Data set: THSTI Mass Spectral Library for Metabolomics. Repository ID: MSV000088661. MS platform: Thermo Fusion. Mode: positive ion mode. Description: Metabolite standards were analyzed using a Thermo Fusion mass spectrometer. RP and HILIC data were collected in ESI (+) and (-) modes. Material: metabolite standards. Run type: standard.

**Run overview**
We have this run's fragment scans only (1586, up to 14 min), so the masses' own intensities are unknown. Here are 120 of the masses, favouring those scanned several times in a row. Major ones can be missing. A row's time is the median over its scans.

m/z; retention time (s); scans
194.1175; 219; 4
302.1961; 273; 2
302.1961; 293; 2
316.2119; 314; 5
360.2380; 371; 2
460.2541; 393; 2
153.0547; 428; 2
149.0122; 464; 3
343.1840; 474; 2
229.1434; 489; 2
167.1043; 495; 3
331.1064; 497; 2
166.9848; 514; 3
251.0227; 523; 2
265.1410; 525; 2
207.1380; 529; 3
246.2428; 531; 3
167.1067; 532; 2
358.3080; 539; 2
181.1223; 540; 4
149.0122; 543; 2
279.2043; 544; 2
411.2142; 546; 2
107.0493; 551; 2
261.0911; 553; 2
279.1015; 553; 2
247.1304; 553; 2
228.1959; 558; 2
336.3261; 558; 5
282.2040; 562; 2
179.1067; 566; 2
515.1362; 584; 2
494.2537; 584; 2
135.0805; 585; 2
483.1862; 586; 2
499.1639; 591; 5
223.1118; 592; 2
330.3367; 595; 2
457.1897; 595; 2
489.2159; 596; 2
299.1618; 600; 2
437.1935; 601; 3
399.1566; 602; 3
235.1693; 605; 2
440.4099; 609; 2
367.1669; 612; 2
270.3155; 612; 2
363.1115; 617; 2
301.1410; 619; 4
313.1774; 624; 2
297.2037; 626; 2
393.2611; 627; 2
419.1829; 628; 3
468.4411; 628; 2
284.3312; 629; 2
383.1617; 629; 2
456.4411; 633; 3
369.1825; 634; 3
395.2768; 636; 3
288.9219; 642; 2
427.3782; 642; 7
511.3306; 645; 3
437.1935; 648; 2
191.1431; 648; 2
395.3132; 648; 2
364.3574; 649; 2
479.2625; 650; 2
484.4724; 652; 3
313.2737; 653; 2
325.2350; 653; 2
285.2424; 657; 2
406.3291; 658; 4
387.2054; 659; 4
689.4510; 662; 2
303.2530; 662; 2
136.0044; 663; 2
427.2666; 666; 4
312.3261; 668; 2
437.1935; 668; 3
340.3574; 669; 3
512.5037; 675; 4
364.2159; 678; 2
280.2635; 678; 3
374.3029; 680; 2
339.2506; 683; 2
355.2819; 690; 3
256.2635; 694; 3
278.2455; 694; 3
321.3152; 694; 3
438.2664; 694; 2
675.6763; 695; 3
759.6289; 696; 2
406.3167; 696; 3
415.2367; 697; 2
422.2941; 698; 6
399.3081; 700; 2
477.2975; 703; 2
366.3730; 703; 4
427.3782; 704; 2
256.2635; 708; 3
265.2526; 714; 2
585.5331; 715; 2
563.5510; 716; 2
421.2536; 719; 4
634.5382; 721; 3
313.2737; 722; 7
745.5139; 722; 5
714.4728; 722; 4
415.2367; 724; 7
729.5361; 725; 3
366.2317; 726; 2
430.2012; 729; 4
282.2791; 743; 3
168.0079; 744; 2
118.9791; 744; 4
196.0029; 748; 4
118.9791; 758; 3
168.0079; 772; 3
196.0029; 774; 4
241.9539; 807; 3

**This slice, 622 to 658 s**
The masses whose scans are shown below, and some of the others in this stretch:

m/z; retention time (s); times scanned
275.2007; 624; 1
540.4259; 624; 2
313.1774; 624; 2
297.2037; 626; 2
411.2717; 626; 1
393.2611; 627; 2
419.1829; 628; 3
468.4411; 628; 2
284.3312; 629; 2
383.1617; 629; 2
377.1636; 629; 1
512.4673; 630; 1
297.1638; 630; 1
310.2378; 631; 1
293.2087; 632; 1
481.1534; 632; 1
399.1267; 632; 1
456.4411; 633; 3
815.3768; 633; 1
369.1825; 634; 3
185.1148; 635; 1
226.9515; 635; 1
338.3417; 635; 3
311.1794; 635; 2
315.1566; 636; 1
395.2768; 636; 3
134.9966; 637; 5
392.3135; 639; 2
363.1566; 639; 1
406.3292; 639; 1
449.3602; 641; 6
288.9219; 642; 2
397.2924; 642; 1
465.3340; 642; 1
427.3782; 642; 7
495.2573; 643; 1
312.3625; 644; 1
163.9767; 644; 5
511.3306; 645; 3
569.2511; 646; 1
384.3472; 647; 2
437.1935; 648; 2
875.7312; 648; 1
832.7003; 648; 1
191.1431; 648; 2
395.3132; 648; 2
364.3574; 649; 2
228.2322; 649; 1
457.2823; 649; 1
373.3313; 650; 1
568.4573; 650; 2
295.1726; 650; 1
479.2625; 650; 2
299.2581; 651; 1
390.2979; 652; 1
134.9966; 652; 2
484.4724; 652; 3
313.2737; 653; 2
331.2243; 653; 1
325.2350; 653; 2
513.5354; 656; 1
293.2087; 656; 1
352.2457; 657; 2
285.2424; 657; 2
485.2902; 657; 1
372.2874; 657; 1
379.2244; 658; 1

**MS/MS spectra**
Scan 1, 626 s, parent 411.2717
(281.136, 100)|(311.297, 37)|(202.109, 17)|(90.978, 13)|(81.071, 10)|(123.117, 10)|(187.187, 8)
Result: Low-mass fragments fit 123.117 C9H15+, 81.071 C6H9+. Formula: undetermined. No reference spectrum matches.

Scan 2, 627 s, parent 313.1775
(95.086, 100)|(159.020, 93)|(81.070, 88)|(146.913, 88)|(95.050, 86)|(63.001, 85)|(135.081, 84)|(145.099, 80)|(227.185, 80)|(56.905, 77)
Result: Ion C18H26NaO3+, likely [M+Na]+ of C18H26O3; structure open.

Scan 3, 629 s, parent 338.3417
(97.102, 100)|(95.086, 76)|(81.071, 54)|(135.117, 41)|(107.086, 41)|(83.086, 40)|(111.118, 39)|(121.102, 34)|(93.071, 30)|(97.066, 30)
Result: Ion C22H44NO+, likely [M+H]+ of C22H43NO; structure open. Estimated probability 0.93. Likely class: Fatty Acyls.
Fragment ions: m/z 81.071 C6H9+; m/z 83.086 C6H11+; m/z 93.071 C7H9+; m/z 95.086 C7H11+; m/z 97.066 C6H9O+; m/z 97.102 C7H13+; m/z 107.086 C8H11+; m/z 111.118 C8H15+; m/z 121.102 C9H13+; m/z 135.117 C10H15+

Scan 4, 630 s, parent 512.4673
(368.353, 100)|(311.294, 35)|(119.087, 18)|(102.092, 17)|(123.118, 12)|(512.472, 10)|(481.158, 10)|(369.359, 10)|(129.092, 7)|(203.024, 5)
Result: The ion is C31H62NO4+. Estimated probability 0.97. Likely class: Fatty Acyls.
Fragment ions: m/z 102.092 C5H12NO+; m/z 119.087 C9H11+; m/z 123.118 C9H15+; m/z 129.092 C7H13O2+; m/z 311.294 C20H39O2+; m/z 368.353 C23H46NO2+; m/z 512.472 C31H62NO4+ precursor

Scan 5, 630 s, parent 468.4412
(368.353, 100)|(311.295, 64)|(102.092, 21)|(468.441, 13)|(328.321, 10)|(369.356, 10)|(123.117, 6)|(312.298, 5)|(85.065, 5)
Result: [M+H]+ of C29H57NO3; probably CCCCCCCCCCCCCCCCCC(=O)OCCN1C(C)(C)CC(O)CC1(C)C or a near isomer. Estimated probability 0.70.
Fragment ions: m/z 85.065 C5H9O+; m/z 102.092 C5H12NO+; m/z 123.117 C9H15+; m/z 311.295 C20H39O2+; m/z 328.321 C20H42NO2+; m/z 368.353 C23H46NO2+; m/z 468.441 C29H58NO3+ precursor

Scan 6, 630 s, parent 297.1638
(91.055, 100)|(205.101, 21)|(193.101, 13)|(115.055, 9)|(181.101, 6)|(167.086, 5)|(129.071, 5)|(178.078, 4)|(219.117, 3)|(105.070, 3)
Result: The ion is C23H21+. Estimated probability 0.94.
Fragment ions: m/z 91.055 C7H7+; m/z 115.055 C9H7+; m/z 129.071 C10H9+; m/z 167.086 C13H11+; m/z 181.101 C14H13+; m/z 193.101 C15H13+; m/z 205.101 C16H13+ loss of C7H8

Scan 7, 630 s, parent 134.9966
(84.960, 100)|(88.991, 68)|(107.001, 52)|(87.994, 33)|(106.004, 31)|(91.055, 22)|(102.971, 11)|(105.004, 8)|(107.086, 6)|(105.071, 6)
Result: Probably not a sample metabolite as such: calcium adduct ion, CaC2H7O4+. Estimated probability 0.92.

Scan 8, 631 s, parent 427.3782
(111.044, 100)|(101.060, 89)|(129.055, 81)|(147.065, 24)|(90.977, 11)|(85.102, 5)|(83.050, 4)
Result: Ion C26H51O4+, likely [M+H]+ of C26H50O4; structure open. Estimated probability 0.98. Likely class: Fatty Acyls.
Candidates for C26H50O4 [M+H]+, with the chance of each: bis(8-methylnonyl) hexanedioate, CC(C)CCCCCCCOC(=O)CCCCC(=O)OCCCCCCCC(C)C: 0.21; didecyl hexanedioate, CCCCCCCCCCOC(=O)CCCCC(=O)OCCCCCCCCCC: 0.08; bis(5-methyl-2-propan-2-ylhexyl) hexanedioate, CC(C)CCC(COC(=O)CCCCC(=O)OCC(CCC(C)C)C(C)C)C(C)C: 0.03; something else: 0.68
Fragment ions: m/z 83.050 C5H7O+; m/z 85.102 C6H13+; m/z 101.060 C5H9O2+; m/z 111.044 C6H7O2+; m/z 129.055 C6H9O3+; m/z 147.065 C6H11O4+

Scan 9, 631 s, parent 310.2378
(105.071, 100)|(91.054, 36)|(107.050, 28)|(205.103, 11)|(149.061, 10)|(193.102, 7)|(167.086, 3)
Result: The ion is C18H32NO3+. Estimated probability 0.99.
Fragment ions: m/z 91.054 C7H7+; m/z 105.071 C8H9+; m/z 107.050 C7H7O+; m/z 149.061 C9H9O2+

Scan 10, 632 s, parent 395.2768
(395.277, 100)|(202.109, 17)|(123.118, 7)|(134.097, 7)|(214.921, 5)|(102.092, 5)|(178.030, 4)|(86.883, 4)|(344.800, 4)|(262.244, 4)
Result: Low-mass fragments fit 134.097 C9H12N+, 123.118 C9H15+, 102.092 C5H12NO+. Formula: undetermined. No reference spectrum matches.

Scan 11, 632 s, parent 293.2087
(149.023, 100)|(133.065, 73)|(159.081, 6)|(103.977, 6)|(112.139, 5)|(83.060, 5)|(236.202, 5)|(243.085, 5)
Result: Low-mass fragments fit 83.060 C4H7N2+. Tentative formulas, best first: C16H30NaO3+, score 0.08. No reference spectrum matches.

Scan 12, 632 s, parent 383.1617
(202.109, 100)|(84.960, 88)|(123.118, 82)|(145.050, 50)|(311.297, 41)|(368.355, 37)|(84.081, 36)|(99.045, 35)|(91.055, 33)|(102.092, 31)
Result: Low-mass fragments fit 145.050 C6H9O4+, 102.092 C5H12NO+, 91.055 C7H7+, 84.081 C5H10N+. Possible markers: 91.055 (benzyl or tropylium), 84.081 (lysine or pipecolate immonium). Formula: undetermined. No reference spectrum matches.

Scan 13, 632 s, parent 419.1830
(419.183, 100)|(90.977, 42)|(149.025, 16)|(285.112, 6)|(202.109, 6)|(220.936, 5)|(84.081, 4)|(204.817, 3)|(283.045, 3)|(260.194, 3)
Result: Best ion formula, uncertain: C24H28NaO5+. Another ion of the same compound would help confirm this.

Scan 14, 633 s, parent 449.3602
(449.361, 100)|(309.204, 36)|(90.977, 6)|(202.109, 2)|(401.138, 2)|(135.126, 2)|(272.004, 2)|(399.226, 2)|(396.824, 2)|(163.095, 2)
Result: Ion C26H50NaO4+, likely [M+Na]+ of C26H50O4; structure open. This scan alone may not settle the call. Estimated probability 0.90.
Candidates for C26H50O4 [M+Na]+, with the chance of each: bis(8-methylnonyl) hexanedioate, CC(C)CCCCCCCOC(=O)CCCCC(=O)OCCCCCCCC(C)C: 0.08; didecyl hexanedioate, CCCCCCCCCCOC(=O)CCCCC(=O)OCCCCCCCCCC: 0.04; bis(2-propylheptyl) hexanedioate, CCCCCC(CCC)COC(=O)CCCCC(=O)OCC(CCC)CCCCC: 0.03; something else: 0.85
Fragment ions: m/z 309.204 C16H30NaO4+; m/z 449.361 C26H50NaO4+ precursor

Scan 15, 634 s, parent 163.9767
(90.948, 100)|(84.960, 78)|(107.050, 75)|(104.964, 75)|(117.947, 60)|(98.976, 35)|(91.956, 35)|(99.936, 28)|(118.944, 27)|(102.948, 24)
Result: Reads as inorganic or metal-containing ion. Estimated probability 0.80.

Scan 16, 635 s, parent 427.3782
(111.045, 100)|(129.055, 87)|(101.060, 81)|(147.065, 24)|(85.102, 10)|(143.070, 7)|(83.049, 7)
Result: Ion C26H51O4+, likely [M+H]+ of C26H50O4; structure open. Estimated probability 0.99. Likely class: Fatty Acyls.
Candidates for C26H50O4 [M+H]+, with the chance of each: bis(8-methylnonyl) hexanedioate, CC(C)CCCCCCCOC(=O)CCCCC(=O)OCCCCCCCC(C)C: 0.21; didecyl hexanedioate, CCCCCCCCCCOC(=O)CCCCC(=O)OCCCCCCCCCC: 0.08; bis(5-methyl-2-propan-2-ylhexyl) hexanedioate, CC(C)CCC(COC(=O)CCCCC(=O)OCC(CCC(C)C)C(C)C)C(C)C: 0.03; something else: 0.68
Fragment ions: m/z 83.049 C5H7O+; m/z 85.102 C6H13+; m/z 101.060 C5H9O2+; m/z 111.045 C6H7O2+; m/z 129.055 C6H9O3+; m/z 143.070 C7H11O3+; m/z 147.065 C6H11O4+

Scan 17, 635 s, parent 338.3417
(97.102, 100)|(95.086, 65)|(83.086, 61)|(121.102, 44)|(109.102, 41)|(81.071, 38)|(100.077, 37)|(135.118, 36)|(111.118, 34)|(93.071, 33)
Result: Ion C22H44NO+, likely [M+H]+ of C22H43NO; structure open. Estimated probability 0.94. Likely class: Fatty Acyls.
Fragment ions: m/z 81.071 C6H9+; m/z 83.086 C6H11+; m/z 93.071 C7H9+; m/z 95.086 C7H11+; m/z 97.102 C7H13+; m/z 100.077 C5H10NO+; m/z 109.102 C8H13+; m/z 111.118 C8H15+; m/z 121.102 C9H13+; m/z 135.118 C10H15+

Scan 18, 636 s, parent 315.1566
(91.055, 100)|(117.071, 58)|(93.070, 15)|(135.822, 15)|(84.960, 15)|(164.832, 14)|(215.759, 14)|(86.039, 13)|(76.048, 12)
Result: Best ion formula, uncertain: C17H24NaO4+. Estimated probability 0.69.
Fragment ions: m/z 91.055 C7H7+; m/z 93.070 C7H9+; m/z 117.071 C9H9+

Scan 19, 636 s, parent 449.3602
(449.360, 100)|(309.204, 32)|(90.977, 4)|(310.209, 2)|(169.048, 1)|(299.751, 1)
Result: Ion C26H50NaO4+, likely [M+Na]+ of C26H50O4; structure open. This scan alone may not settle the call. Estimated probability 0.90.
Candidates for C26H50O4 [M+Na]+, with the chance of each: bis(8-methylnonyl) hexanedioate, CC(C)CCCCCCCOC(=O)CCCCC(=O)OCCCCCCCC(C)C: 0.08; didecyl hexanedioate, CCCCCCCCCCOC(=O)CCCCC(=O)OCCCCCCCCCC: 0.04; bis(2-propylheptyl) hexanedioate, CCCCCC(CCC)COC(=O)CCCCC(=O)OCC(CCC)CCCCC: 0.03; something else: 0.85
Fragment ions: m/z 169.048 C6H10NaO4+; m/z 309.204 C16H30NaO4+; m/z 449.360 C26H50NaO4+ precursor

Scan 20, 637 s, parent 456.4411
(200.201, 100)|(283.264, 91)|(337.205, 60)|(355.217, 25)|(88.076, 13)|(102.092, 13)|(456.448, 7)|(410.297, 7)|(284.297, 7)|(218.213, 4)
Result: The ion is C28H58NO3+. Estimated probability 0.93.
Fragment ions: m/z 200.201 C12H26NO+; m/z 283.264 C18H35O2+

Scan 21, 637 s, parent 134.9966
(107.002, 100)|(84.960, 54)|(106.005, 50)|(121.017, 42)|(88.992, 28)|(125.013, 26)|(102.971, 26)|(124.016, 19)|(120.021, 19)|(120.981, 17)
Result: Probably not a sample metabolite as such: calcium adduct ion, CaC2H7O4+. Estimated probability 0.91.

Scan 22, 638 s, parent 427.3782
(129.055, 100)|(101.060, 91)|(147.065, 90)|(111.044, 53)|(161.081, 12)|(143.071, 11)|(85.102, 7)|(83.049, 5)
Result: Ion C26H51O4+, likely [M+H]+ of C26H50O4; structure open. Estimated probability 0.99. Likely class: Fatty Acyls.
Candidates for C26H50O4 [M+H]+, with the chance of each: bis(8-methylnonyl) hexanedioate, CC(C)CCCCCCCOC(=O)CCCCC(=O)OCCCCCCCC(C)C: 0.07; didecyl hexanedioate, CCCCCCCCCCOC(=O)CCCCC(=O)OCCCCCCCCCC: 0.03; something else: 0.90
Fragment ions: m/z 83.049 C5H7O+; m/z 85.102 C6H13+; m/z 101.060 C5H9O2+; m/z 111.044 C6H7O2+; m/z 129.055 C6H9O3+; m/z 143.071 C7H11O3+; m/z 147.065 C6H11O4+; m/z 161.081 C7H13O4+

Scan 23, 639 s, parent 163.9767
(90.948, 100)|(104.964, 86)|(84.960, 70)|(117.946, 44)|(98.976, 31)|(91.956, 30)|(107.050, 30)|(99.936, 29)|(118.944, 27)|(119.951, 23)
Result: Reads as inorganic or metal-containing ion. Estimated probability 0.80.

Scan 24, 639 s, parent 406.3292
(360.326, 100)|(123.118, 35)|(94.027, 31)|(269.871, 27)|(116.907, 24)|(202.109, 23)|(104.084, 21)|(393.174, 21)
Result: The ion is C23H45NNaO3+. This scan alone may not settle the call.

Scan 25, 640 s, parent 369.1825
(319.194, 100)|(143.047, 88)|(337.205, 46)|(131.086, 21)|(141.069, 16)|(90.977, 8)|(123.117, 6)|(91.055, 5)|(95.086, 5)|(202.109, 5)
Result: Low-mass fragments fit 123.117 C9H15+, 95.086 C7H11+. Formula: undetermined. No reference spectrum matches.

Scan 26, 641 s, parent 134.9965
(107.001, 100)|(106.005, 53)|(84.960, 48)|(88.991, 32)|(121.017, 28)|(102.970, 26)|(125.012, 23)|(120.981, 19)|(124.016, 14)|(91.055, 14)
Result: Probably not a sample metabolite as such: calcium adduct ion, CaC2H7O4+. Estimated probability 0.91.

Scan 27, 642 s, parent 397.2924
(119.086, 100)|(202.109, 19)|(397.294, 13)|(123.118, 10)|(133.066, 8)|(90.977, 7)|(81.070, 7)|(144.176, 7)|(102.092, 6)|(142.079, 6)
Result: Low-mass fragments fit 119.086 C9H11+, 102.092 C5H12NO+, 81.070 C6H9+. Formula: undetermined. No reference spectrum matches.

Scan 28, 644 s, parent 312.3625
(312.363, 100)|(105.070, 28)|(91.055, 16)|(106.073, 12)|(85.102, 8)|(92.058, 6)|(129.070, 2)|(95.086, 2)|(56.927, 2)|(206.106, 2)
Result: Low-mass fragments fit 105.070 C8H9+, 85.102 C6H13+. Formula: undetermined. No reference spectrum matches.

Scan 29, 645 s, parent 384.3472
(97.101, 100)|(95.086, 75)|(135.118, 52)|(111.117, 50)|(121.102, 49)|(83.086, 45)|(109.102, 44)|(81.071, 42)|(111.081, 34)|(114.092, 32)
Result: Ion C23H46NO3+, likely [M+H]+ of C23H45NO3; structure open. Estimated probability 0.97. Likely class: Fatty Acyls.
Candidates for C23H45NO3 [M+H]+, with the chance of each: 23-amino-23-oxotricosanoic acid, NC(=O)CCCCCCCCCCCCCCCCCCCCCC(=O)O: 0.13; something else: 0.87
Fragment ions: m/z 81.071 C6H9+; m/z 83.086 C6H11+; m/z 95.086 C7H11+; m/z 97.101 C7H13+; m/z 109.102 C8H13+; m/z 111.081 C7H11O+; m/z 111.117 C8H15+; m/z 114.092 C6H12NO+; m/z 121.102 C9H13+; m/z 135.118 C10H15+

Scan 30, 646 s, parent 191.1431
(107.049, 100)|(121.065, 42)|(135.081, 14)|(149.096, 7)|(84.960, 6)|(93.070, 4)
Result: The ion is C13H19O+. Estimated probability 1.00.
Fragment ions: m/z 107.049 C7H7O+ loss of C6H12; m/z 121.065 C8H9O+ loss of C5H10; m/z 135.081 C9H11O+ loss of C4H8; m/z 149.096 C10H13O+ loss of C3H6

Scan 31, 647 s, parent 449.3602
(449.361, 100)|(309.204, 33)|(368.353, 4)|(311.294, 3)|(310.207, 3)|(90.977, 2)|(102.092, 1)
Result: Ion C26H50NaO4+, likely [M+Na]+ of C26H50O4; structure open. Estimated probability 0.97. Likely class: Fatty Acyls.
Candidates for C26H50O4 [M+Na]+, with the chance of each: bis(8-methylnonyl) hexanedioate, CC(C)CCCCCCCOC(=O)CCCCC(=O)OCCCCCCCC(C)C: 0.24; bis(2-propylheptyl) hexanedioate, CCCCCC(CCC)COC(=O)CCCCC(=O)OCC(CCC)CCCCC: 0.13; bis(2-ethyloctyl) hexanedioate, CCCCCCC(CC)COC(=O)CCCCC(=O)OCC(CC)CCCCCC: 0.05; bis(5-methyl-2-propan-2-ylhexyl) hexanedioate, CC(C)CCC(COC(=O)CCCCC(=O)OCC(CCC(C)C)C(C)C)C(C)C: 0.04; something else: 0.54
Fragment ions: m/z 309.204 C16H30NaO4+; m/z 311.294 C20H39O2+; m/z 449.361 C26H50NaO4+ precursor

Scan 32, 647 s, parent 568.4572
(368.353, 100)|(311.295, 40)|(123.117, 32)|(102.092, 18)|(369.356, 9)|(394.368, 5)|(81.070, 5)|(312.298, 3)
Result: The ion is C33H62NO6+. Estimated probability 0.99.
Fragment ions: m/z 81.070 C6H9+; m/z 102.092 C5H12NO+; m/z 123.117 C9H15+; m/z 311.295 C20H39O2+; m/z 368.353 C23H46NO2+; m/z 394.368 C25H48NO2+

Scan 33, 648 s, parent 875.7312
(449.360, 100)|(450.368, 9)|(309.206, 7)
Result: The ion is C52H100NaO8+. Estimated probability 0.97.
Fragment ions: m/z 309.206 C18H29O4+; m/z 449.360 C26H50NaO4+

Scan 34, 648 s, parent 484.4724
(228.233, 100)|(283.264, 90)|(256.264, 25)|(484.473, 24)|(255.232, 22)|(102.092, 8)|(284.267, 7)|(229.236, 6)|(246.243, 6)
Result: Best ion formula, uncertain: C30H62NO3+. Estimated probability 0.84. Likely class: Fatty Acyls.
Candidates for C30H61NO3 [M+H]+, with the chance of each: CCCCCCCCCCCCCCCC(=O)OCCN(CCO)CCCCCCCCCC (in silico): 0.10; something else: 0.90
Fragment ions: m/z 102.092 C5H12NO+; m/z 228.233 C14H30NO+; m/z 246.243 C14H32NO2+; m/z 255.232 C16H31O2+; m/z 256.264 C16H34NO+; m/z 283.264 C18H35O2+; m/z 484.473 C30H62NO3+ precursor

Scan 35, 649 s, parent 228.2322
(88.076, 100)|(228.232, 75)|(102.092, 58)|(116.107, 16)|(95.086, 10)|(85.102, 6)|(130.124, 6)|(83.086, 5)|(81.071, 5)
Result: The ion is C14H30NO+. Estimated probability 1.00. Likely class: Fatty Acyls.
Fragment ions: m/z 81.071 C6H9+; m/z 83.086 C6H11+; m/z 85.102 C6H13+; m/z 88.076 C4H10NO+; m/z 95.086 C7H11+; m/z 102.092 C5H12NO+; m/z 116.107 C6H14NO+; m/z 130.124 C7H16NO+ loss of C7H14; m/z 228.232 C14H30NO+ precursor

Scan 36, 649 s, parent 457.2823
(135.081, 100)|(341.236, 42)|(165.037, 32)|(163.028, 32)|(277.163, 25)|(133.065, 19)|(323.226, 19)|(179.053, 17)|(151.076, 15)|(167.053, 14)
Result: Best ion formula, uncertain: C25H45O3S2+. This scan alone may not settle the call. Estimated probability 0.70.
Fragment ions: m/z 133.065 C9H9O+; m/z 135.081 C9H11O+; m/z 151.076 C9H11O2+; m/z 165.037 C9H9OS+; m/z 167.053 C9H11OS+; m/z 179.053 C10H11OS+; m/z 277.163 C17H25OS+

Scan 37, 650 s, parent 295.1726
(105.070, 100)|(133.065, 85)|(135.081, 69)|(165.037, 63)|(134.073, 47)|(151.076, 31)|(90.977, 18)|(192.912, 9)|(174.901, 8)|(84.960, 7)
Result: Best ion formula, uncertain: C17H27O2S+. Estimated probability 0.79.
Fragment ions: m/z 105.070 C8H9+; m/z 133.065 C9H9O+; m/z 134.073 C9H10O+•; m/z 135.081 C9H11O+; m/z 151.076 C9H11O2+; m/z 165.037 C9H9OS+

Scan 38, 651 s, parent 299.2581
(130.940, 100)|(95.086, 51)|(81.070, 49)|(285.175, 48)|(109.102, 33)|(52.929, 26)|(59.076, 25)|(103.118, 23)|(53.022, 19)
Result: The ion is C18H35O3+.

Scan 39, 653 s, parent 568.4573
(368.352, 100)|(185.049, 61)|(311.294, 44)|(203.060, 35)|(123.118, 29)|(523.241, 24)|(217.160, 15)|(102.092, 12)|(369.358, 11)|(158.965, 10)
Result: Best ion formula, uncertain: C33H62NO6+. Estimated probability 0.66.
Fragment ions: m/z 102.092 C5H12NO+; m/z 123.118 C9H15+; m/z 217.160 C15H21O+; m/z 311.294 C20H39O2+; m/z 368.352 C23H46NO2+

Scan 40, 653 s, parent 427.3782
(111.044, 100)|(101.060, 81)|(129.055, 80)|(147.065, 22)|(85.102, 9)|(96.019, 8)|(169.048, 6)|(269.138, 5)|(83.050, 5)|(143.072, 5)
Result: Ion C26H51O4+, likely [M+H]+ of C26H50O4; structure open. Estimated probability 0.98. Likely class: Fatty Acyls.
Candidates for C26H50O4 [M+H]+, with the chance of each: bis(8-methylnonyl) hexanedioate, CC(C)CCCCCCCOC(=O)CCCCC(=O)OCCCCCCCC(C)C: 0.21; didecyl hexanedioate, CCCCCCCCCCOC(=O)CCCCC(=O)OCCCCCCCCCC: 0.08; bis(5-methyl-2-propan-2-ylhexyl) hexanedioate, CC(C)CCC(COC(=O)CCCCC(=O)OCC(CCC(C)C)C(C)C)C(C)C: 0.03; something else: 0.68
Fragment ions: m/z 83.050 C5H7O+; m/z 85.102 C6H13+; m/z 101.060 C5H9O2+; m/z 111.044 C6H7O2+; m/z 129.055 C6H9O3+; m/z 143.072 C7H11O3+; m/z 147.065 C6H11O4+

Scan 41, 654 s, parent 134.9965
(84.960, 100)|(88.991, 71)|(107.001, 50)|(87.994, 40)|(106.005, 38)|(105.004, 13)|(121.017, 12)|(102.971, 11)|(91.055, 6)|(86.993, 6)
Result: Probably not a sample metabolite as such: calcium adduct ion, CaC2H7O4+. Estimated probability 0.92.

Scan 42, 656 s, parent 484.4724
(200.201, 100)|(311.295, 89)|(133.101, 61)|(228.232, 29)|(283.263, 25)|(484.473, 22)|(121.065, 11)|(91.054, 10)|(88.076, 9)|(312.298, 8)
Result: Best ion formula, uncertain: C30H62NO3+. This scan alone may not settle the call. Estimated probability 0.81.
Fragment ions: m/z 88.076 C4H10NO+; m/z 91.054 C7H7+; m/z 121.065 C8H9O+; m/z 133.101 C10H13+; m/z 200.201 C12H26NO+; m/z 228.232 C14H30NO+; m/z 283.263 C18H35O2+; m/z 311.295 C20H39O2+; m/z 484.473 C30H62NO3+ precursor

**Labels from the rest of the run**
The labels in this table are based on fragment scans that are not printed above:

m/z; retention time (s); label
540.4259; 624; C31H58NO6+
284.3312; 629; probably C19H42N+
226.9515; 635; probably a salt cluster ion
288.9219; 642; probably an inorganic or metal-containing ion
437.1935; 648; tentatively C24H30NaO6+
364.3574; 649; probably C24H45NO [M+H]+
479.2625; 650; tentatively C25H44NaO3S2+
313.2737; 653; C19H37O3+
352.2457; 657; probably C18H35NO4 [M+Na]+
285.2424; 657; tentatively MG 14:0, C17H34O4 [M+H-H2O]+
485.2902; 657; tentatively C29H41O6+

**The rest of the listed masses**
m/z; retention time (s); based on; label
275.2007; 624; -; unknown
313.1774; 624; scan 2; probably C18H26O3 [M+Na]+
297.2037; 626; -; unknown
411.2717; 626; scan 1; unknown
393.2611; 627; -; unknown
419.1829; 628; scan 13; tentatively C24H28NaO5+
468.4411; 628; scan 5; likely CCCCCCCCCCCCCCCCCC(=O)OCCN1C(C)(C)CC(O)CC1(C)C or an isomer, C29H57NO3 [M+H]+, usually a lab contaminant
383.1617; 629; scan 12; unknown
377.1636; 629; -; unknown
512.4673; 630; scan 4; C31H62NO4+
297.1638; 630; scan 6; C23H21+
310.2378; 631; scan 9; C18H32NO3+
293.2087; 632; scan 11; unknown
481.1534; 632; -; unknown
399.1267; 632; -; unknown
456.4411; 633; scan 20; C28H58NO3+
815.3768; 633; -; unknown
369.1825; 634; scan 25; unknown
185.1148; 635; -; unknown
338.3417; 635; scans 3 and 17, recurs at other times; probably C22H43NO [M+H]+ (perhaps background, or a peak's tail)
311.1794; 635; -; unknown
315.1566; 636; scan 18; tentatively C17H24NaO4+
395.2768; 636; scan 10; unknown
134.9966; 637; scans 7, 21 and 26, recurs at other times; probably a calcium adduct ion (perhaps background, or a peak's tail)
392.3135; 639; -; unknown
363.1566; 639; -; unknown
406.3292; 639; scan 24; probably C23H45NNaO3+
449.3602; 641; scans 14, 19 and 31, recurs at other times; probably C26H50O4 [M+Na]+ (perhaps background, or a peak's tail)
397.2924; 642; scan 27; unknown
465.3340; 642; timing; probably [M+K]+ of the molecule that gives 427.3782 (C26H50O4)
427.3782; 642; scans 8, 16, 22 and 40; probably C26H50O4 [M+H]+
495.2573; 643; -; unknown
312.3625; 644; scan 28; unknown
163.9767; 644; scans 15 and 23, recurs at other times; probably an inorganic or metal-containing ion (perhaps background, or a peak's tail)
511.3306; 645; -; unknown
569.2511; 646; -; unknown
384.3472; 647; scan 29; probably C23H45NO3 [M+H]+
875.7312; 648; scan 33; C52H100NaO8+
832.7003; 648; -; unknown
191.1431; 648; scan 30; C13H19O+
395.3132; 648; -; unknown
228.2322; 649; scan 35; C14H30NO+
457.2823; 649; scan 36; tentatively C25H45O3S2+
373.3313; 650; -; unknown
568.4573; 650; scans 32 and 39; C33H62NO6+
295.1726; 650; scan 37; tentatively C17H27O2S+
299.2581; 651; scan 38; probably C18H35O3+
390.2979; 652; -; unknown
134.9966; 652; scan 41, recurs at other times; probably a calcium adduct ion (perhaps background, or a peak's tail)
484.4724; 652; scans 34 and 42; tentatively C30H62NO3+
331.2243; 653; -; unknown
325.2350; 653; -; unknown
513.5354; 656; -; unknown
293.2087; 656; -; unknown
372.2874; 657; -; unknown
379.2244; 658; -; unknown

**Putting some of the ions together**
- At 642 s, 2 masses probably come from one molecule, C26H50O4: 427.3782 [M+H]+ and 465.3340 [M+K]+.